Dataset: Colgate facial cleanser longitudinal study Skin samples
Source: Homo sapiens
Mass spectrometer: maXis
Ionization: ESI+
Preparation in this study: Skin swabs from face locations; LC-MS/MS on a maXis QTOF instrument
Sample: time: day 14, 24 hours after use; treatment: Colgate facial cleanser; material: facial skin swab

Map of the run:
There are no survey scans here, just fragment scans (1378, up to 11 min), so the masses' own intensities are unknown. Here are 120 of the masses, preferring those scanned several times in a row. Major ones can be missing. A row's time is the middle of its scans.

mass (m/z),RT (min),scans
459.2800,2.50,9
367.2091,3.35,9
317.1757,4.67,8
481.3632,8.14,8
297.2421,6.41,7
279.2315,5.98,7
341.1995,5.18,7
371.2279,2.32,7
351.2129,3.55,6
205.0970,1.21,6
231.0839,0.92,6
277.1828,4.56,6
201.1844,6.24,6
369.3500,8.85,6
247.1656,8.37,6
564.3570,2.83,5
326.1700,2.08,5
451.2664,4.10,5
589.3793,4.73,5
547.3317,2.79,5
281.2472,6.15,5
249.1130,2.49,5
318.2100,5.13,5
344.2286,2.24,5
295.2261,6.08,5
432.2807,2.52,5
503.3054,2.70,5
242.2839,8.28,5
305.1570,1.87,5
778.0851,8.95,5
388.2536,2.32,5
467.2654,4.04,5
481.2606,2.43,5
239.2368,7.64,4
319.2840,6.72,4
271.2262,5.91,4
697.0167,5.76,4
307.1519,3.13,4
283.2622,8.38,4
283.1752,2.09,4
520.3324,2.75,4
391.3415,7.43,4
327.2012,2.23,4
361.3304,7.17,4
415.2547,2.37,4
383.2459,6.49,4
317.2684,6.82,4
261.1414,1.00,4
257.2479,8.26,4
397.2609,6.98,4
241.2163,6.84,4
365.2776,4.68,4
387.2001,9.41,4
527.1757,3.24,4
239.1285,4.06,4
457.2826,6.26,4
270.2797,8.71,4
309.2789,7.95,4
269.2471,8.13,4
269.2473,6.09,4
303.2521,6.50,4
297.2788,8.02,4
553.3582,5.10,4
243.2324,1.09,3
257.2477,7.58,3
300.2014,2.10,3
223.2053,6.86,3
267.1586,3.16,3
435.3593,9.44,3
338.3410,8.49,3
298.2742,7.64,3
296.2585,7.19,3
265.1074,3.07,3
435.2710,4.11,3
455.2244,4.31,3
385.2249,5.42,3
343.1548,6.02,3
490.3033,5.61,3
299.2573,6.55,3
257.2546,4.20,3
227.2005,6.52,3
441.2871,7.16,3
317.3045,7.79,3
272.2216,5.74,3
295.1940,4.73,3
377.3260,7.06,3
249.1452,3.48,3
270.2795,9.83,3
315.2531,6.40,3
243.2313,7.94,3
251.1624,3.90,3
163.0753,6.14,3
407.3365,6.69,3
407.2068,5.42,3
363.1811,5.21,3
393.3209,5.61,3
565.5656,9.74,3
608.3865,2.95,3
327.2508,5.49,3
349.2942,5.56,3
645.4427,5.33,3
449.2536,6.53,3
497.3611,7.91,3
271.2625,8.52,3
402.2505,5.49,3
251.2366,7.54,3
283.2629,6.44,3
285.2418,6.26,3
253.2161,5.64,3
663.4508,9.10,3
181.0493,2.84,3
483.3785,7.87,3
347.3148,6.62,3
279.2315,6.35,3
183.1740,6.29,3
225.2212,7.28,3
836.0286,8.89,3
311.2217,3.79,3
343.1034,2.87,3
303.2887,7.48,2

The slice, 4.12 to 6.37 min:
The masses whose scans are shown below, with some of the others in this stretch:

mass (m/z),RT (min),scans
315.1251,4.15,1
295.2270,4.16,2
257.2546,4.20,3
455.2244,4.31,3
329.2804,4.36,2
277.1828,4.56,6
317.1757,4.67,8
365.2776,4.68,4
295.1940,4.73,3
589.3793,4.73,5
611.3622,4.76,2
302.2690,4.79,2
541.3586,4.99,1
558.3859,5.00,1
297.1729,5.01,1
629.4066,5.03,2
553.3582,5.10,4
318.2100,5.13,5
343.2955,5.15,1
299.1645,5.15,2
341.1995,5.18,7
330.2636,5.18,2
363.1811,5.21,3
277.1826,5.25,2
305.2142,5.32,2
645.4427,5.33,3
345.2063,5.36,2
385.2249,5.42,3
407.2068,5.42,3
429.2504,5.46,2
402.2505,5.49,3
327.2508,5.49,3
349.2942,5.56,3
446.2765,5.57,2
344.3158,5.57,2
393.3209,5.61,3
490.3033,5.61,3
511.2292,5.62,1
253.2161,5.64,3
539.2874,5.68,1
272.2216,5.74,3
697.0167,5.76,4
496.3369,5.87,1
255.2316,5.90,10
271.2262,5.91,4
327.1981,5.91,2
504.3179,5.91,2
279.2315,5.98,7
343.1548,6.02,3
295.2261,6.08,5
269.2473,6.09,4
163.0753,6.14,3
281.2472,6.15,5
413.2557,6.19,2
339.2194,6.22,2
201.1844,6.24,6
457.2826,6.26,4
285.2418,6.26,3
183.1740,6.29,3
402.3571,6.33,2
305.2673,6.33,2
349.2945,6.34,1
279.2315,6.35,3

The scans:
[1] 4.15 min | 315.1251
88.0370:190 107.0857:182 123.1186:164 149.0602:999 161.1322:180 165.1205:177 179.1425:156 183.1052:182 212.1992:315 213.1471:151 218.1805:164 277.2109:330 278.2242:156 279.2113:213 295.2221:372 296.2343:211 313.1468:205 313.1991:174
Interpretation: Fragments with one fitting formula: 161.1322 C12H17+, 107.0857 C8H11+. No formula scored well. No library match.

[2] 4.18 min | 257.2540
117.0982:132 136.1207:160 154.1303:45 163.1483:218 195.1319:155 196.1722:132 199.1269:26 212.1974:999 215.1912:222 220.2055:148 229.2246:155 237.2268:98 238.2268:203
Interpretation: Precursor loses C2H7N to 212.1974. No formula scored well. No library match.

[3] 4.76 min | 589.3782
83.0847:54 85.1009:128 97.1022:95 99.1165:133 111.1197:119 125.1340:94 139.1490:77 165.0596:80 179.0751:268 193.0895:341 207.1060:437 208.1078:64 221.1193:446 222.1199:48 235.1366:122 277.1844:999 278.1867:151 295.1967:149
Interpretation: Ion formula C28H61O8S2+; adduct and structure open. Confidence 0.96.
Annotated peaks:
- 277.1844 C14H29O3S+
- 235.1366 C11H23O3S+
- 221.1193 C10H21O3S+
- 207.1060 C9H19O3S+
- 193.0895 C8H17O3S+
- 139.1490 C10H19+
- 99.1165 C7H15+
- 97.1022 C7H13+
- 85.1009 C6H13+
- 83.0847 C6H11+

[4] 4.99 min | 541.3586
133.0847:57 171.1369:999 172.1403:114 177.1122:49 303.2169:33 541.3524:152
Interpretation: [M+H]+ of C26H52O11; best candidate, uncertain: CCCCCCCC(=O)OCCOCCOCCOCCOCCOCCOCCOCCOCCO. Confidence 0.52.
Annotated peaks:
- 541.3524 precursor
- 177.1122 C8H17O4+
- 171.1369 C10H19O2+
- 133.0847 C6H13O3+
Structure candidates for C26H52O11 [M+H]+, most likely first:
- 0.52 CCCCCCCC(=O)OCCOCCOCCOCCOCCOCCOCCOCCOCCO
- 0.14 CCCCC(CC)C(=O)OCCOCCOCCOCCOCCOCCOCCOCCOCCO
- 0.34 not listed

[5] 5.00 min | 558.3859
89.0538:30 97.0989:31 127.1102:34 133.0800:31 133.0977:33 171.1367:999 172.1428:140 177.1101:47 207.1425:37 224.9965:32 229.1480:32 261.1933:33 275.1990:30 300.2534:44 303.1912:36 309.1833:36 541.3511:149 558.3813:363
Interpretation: Elutes with scan 4, and the two masses fit one molecule, C26H52O11, as [M+H]+ there and [M+NH4]+ here. [M+NH4]+ of C26H52O11; best candidate, uncertain: CCCCCCCC(=O)OCCOCCOCCOCCOCCOCCOCCOCCOCCO. A better scan would help confirm this. Confidence 0.69.
Annotated peaks:
- 558.3813 precursor
- 300.2534 C17H34NO3+
- 171.1367 C10H19O2+
Structure candidates for C26H52O11 [M+NH4]+, most likely first:
- 0.69 CCCCCCCC(=O)OCCOCCOCCOCCOCCOCCOCCOCCOCCO
- 0.05 CCCCC(CC)C(=O)OCCOCCOCCOCCOCCOCCOCCOCCOCCO
- 0.26 not listed

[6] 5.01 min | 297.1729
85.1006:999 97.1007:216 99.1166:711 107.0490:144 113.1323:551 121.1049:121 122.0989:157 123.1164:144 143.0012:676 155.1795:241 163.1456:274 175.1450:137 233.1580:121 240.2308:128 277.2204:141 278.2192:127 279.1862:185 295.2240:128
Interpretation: Precursor loses CH2O2 + H2O to 233.1580. Fragments with one fitting formula: 155.1795 C11H23+, 123.1164 C9H15+, 113.1323 C8H17+, 99.1166 C7H15+, 97.1007 C7H13+, 85.1006 C6H13+. No formula scored well. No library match.

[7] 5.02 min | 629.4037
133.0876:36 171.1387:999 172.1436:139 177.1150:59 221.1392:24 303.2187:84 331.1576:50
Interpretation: Ion formula probably C30H61O13+. A better scan would help confirm this. Confidence 0.77.
Annotated peaks:
- 331.1576 C12H27O10+
- 171.1387 C10H19O2+
Structure candidates for C30H60O13 [M+H]+, most likely first:
- 0.06 CCCCC(CC)C(=O)OCCOCCOCCOCCOCCOCCOCCOCCOCCOCCOCCO
- 0.05 CCCCCCCC(=O)OCCOCCOCCOCCOCCOCCOCCOCCOCCOCCOCCO
- 0.89 not listed

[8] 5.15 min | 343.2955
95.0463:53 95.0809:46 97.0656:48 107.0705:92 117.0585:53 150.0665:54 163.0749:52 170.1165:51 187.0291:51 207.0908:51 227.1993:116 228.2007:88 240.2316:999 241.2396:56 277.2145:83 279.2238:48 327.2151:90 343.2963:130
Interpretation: Ion formula C19H39N2O3+; adduct and structure open. Confidence 0.95. Likely class: Carboxylic acids and derivatives.
Annotated peaks:
- 343.2963 precursor
- 240.2316 C15H30NO+
- 227.1993 C14H27O2+
- 170.1165 C9H16NO2+
- 163.0749 C10H11O2+
- 107.0705 C4H11O3+
- 97.0656 C6H9O+

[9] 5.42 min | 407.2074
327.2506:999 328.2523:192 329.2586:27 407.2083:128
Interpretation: Ion C17H36NaO7S+, likely [M+Na]+ of C17H36O7S; structure open. Confidence 0.94.
Annotated peaks:
- 407.2083 precursor
- 327.2506 C17H36NaO4+ (SO3 lost)
Structure candidates for C17H36O7S [M+Na]+, most likely first:
- 0.46 2-[2-(2-undecoxyethoxy)ethoxy]ethyl hydrogen sulfate, CCCCCCCCCCCOCCOCCOCCOS(=O)(=O)O
- 0.54 not listed

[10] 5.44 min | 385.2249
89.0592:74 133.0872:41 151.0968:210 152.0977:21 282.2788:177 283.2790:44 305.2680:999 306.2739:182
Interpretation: Comes out with scan 9, and together they fit one molecule, C17H36O7S, as [M+Na]+ there and [M+H]+ here. Tentatively 2-[2-(2-undecoxyethoxy)ethoxy]ethyl hydrogen sulfate, CCCCCCCCCCCOCCOCCOCCOS(=O)(=O)O or a related isomer (C17H36O7S, [M+H]+). Confidence 0.62. Likely class: Organic sulfuric acids and derivatives.
Annotated peaks:
- 305.2680 C17H37O4+ (SO3 lost)
- 151.0968 C6H15O4+
- 89.0592 C4H9O2+

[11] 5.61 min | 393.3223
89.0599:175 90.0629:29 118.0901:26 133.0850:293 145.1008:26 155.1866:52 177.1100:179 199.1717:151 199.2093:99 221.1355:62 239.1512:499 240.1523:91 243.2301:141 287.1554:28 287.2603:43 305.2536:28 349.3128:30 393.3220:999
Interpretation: Ion formula probably C21H45O6+. A better scan would help confirm this.

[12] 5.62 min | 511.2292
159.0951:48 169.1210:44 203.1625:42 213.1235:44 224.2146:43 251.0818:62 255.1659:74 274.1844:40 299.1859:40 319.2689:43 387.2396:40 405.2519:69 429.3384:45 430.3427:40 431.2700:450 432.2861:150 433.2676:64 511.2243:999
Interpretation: Precursor loses SO3 to 431.2700. No formula scored well. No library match.

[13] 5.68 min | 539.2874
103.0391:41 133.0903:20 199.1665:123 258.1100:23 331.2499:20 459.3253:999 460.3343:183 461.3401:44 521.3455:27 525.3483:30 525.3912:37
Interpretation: Ion C23H48NaO10S+, likely [M+Na]+ of C23H48O10S; structure open. This ion alone may not settle the call. Confidence 0.80.
Annotated peaks:
- 459.3253 C23H48NaO7+ (SO3 lost)
- 103.0391 C4H7O3+

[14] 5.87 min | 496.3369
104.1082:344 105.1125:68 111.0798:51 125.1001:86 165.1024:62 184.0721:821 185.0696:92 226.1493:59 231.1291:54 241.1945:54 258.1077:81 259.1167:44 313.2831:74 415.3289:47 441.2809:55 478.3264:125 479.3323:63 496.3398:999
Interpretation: LPC 16:0, C24H50NO7P, [M+H]+; lysophosphatidylcholine by its class-specific fragments.
Annotated peaks:
- 496.3398 precursor
- 478.3264 C24H49NO6P+ (H2O lost)
- 258.1077 C8H21NO6P+
- 241.1945 C18H25+
- 184.0721 C5H15NO4P+
- 111.0798 C7H11O+

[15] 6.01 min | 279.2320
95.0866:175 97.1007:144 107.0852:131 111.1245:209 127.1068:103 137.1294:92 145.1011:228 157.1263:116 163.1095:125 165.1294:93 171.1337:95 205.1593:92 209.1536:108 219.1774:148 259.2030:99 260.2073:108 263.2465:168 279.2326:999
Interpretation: Ion formula probably C18H31O2+.

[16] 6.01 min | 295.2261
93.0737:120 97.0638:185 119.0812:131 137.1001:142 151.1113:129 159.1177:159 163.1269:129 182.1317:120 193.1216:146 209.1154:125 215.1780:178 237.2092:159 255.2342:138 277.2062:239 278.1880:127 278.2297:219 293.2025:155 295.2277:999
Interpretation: Ion formula probably C18H31O3+.

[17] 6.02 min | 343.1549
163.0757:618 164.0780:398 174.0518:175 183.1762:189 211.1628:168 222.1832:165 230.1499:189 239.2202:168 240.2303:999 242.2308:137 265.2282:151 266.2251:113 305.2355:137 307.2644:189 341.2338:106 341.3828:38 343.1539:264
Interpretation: Ion formula C20H23O5+; adduct and structure open. A better scan would help confirm this. Much of the strong signal is not assigned to this ion.

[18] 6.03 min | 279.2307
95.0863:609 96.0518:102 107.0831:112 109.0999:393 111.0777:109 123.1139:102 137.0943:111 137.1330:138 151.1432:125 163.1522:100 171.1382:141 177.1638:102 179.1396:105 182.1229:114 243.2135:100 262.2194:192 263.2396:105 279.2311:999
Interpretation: Ion formula C18H31O2+; adduct and structure open.

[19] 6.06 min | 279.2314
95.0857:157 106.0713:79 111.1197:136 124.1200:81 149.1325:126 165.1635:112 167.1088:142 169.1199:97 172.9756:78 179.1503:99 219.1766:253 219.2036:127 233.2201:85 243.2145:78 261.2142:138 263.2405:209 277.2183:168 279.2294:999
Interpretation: Ion formula probably C18H31O2+.

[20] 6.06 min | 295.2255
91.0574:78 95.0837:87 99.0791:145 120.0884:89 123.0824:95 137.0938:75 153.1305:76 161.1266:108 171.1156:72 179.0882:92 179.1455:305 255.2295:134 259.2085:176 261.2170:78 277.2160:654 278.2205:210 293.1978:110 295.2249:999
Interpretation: Ion C18H31O3+, likely [M+H]+ of C18H30O3; structure open.

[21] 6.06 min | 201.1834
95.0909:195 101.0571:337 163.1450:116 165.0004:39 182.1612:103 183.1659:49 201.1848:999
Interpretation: Ion formula probably C12H25O2+. A better scan would help confirm this.

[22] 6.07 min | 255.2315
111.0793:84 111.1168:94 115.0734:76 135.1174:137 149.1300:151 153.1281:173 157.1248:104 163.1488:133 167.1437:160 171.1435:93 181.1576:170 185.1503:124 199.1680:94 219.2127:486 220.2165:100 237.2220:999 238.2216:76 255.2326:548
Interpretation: Ion formula C16H31O2+; adduct and structure open. Confidence 1.00.
Annotated peaks:
- 255.2326 precursor
- 237.2220 C16H29O+ (H2O lost)
- 199.1680 C12H23O2+ (C4H8 lost)
- 181.1576 C12H21O+ (C4H10O lost)
- 167.1437 C11H19O+ (C5H12O lost)
- 153.1281 C10H17O+
- 135.1174 C10H15+
- 111.1168 C8H15+
- 111.0793 C7H11O+
Structure candidates for C16H30O2 [M+H]+, most likely first:
- 0.07 5-hexadecanolide, CCCCCCCCCCCC1CCCC(=O)O1
- 0.04 5-Dodecyldihydro-2(3H)-furanone, CCCCCCCCCCCCC1CCC(=O)O1
- 0.89 not listed

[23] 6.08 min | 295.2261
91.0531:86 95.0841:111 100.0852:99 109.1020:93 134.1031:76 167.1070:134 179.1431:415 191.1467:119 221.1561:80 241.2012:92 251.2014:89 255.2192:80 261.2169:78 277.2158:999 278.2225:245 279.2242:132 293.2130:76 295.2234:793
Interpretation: Precursor loses H2O to 277.2158. Formula candidates: C18H31O3+ 0.92. The first would be C18H30O3 as [M+H]+. If C18H31O3+: fragments: 277.2158 C18H29O2+, 251.2014 C16H27O2+, 179.1431 C12H19O+, 167.1070 C10H15O2+, 109.1020 C8H13+, 95.0841 C7H11+, 91.0531 C7H7+. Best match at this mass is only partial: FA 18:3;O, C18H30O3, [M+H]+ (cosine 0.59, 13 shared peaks).

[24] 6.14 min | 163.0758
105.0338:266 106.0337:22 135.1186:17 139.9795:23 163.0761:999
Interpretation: Ion formula C10H11O2+; adduct and structure open. Possibly formed in the source. Confidence 0.91.
Annotated peaks:
- 163.0761 precursor
- 105.0338 C7H5O+ (C3H6O lost)

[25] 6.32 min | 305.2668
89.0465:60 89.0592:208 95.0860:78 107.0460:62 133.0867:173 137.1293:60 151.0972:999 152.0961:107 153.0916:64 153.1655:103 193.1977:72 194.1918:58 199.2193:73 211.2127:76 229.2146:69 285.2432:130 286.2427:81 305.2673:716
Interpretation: Ion formula probably C17H37O4+. Confidence 0.60. Likely class: Organooxygen compounds.
Annotated peaks:
- 305.2673 precursor
- 229.2146 C14H29O2+ (C3H8O2 lost)
- 151.0972 C6H15O4+
- 95.0860 C7H11+

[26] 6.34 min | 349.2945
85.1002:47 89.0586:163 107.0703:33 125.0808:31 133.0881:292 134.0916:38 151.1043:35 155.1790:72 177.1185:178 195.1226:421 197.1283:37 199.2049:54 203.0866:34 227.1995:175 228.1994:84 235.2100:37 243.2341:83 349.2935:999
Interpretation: Ion formula probably C19H41O5+.

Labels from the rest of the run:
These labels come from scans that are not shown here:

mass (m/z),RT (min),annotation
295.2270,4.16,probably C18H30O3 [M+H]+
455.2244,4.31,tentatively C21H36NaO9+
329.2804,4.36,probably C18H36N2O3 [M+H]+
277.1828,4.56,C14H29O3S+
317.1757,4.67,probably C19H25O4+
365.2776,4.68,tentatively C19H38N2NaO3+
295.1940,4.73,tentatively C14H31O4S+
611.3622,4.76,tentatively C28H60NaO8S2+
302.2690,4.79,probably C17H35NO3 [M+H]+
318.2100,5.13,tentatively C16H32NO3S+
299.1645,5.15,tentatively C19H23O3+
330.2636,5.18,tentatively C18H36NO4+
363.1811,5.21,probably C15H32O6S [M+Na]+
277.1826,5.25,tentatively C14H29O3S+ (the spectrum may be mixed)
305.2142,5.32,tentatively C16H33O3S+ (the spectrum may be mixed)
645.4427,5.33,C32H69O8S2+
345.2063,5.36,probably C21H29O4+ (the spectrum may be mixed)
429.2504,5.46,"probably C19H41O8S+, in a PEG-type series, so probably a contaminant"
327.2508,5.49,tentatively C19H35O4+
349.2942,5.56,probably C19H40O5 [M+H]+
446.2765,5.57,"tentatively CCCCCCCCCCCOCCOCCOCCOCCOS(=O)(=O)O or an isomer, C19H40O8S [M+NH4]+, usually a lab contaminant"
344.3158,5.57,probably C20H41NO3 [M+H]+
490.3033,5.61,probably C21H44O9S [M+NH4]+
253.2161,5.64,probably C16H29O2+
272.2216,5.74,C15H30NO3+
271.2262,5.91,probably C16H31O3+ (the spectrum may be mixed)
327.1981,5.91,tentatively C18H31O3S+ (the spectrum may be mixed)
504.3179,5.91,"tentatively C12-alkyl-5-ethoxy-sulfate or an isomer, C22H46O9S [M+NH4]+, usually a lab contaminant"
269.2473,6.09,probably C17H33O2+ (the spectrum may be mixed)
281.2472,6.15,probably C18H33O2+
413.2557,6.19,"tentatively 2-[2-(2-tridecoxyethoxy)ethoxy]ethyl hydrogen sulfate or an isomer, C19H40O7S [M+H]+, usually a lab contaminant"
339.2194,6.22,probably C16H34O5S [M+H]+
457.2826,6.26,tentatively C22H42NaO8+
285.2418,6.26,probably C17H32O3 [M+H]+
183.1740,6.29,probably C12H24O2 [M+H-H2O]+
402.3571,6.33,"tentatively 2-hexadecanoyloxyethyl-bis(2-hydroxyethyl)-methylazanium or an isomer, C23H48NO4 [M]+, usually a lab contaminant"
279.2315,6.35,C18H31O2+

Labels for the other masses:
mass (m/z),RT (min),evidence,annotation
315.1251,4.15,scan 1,unlabelled
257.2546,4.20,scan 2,unlabelled
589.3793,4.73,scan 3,C28H61O8S2+
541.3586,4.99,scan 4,"tentatively CCCCCCCC(=O)OCCOCCOCCOCCOCCOCCOCCOCCOCCO, C26H52O11 [M+H]+, usually a lab contaminant"
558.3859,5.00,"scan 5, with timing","probably [M+NH4]+ of the molecule that gives 541.3586 (tentatively CCCCCCCC(=O)OCCOCCOCCOCCOCCOCCOCCOCCOCCO), usually a lab contaminant"
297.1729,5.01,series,"probably a PEG-type polymer or detergent, one of a series 44.026 Da apart in neutral mass"
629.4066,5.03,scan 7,tentatively C30H61O13+
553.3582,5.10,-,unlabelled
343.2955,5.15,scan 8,C19H39N2O3+
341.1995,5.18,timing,probably [M+H]+ of the molecule that gives 363.1811 (C15H32O6S)
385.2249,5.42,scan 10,"tentatively 2-[2-(2-undecoxyethoxy)ethoxy]ethyl hydrogen sulfate or an isomer, C17H36O7S [M+H]+, usually a lab contaminant"
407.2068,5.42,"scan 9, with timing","probably [M+Na]+ of the molecule that gives 385.2249 (C17H36O7S), usually a lab contaminant"
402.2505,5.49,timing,"probably [M+NH4]+ of the molecule that gives 385.2249 (C17H36O7S), usually a lab contaminant"
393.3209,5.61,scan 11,tentatively C21H45O6+
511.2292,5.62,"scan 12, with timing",probably [M+K]+ of the molecule that gives 490.3033 (C21H44O9S)
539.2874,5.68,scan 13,probably C23H48O10S [M+Na]+
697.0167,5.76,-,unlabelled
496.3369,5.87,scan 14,"LPC 16:0, C24H50NO7P [M+H]+"
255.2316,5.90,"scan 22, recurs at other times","C16H31O2+ (perhaps background, or a peak's tail)"
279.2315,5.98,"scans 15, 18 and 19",tentatively C18H31O2+
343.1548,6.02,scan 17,probably C20H23O5+ (the spectrum may be mixed)
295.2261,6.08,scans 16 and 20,probably C18H30O3 [M+H]+
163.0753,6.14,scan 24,C10H11O2+
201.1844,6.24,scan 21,tentatively C12H25O2+
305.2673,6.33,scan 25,tentatively C17H37O4+
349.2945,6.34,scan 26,tentatively C19H41O5+

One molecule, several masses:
- At 4.99 min, 2 masses probably come from one molecule, tentatively CCCCCCCC(=O)OCCOCCOCCOCCOCCOCCOCCOCCOCCO (C26H52O11), usually a lab contaminant: 541.3586 [M+H]+ and 558.3859 [M+NH4]+.
- At 5.21 min, 2 masses probably come from one molecule, C15H32O6S: 363.1811 [M+Na]+ and 341.1995 [M+H]+.
- At 5.42 min, 3 masses probably come from one molecule, tentatively 2-[2-(2-undecoxyethoxy)ethoxy]ethyl hydrogen sulfate or an isomer (C17H36O7S), usually a lab contaminant: 385.2249 [M+H]+, 407.2068 [M+Na]+ and 402.2505 [M+NH4]+.
- At 5.61 min, 2 masses probably come from one molecule, C21H44O9S: 490.3033 [M+NH4]+ and 511.2292 [M+K]+.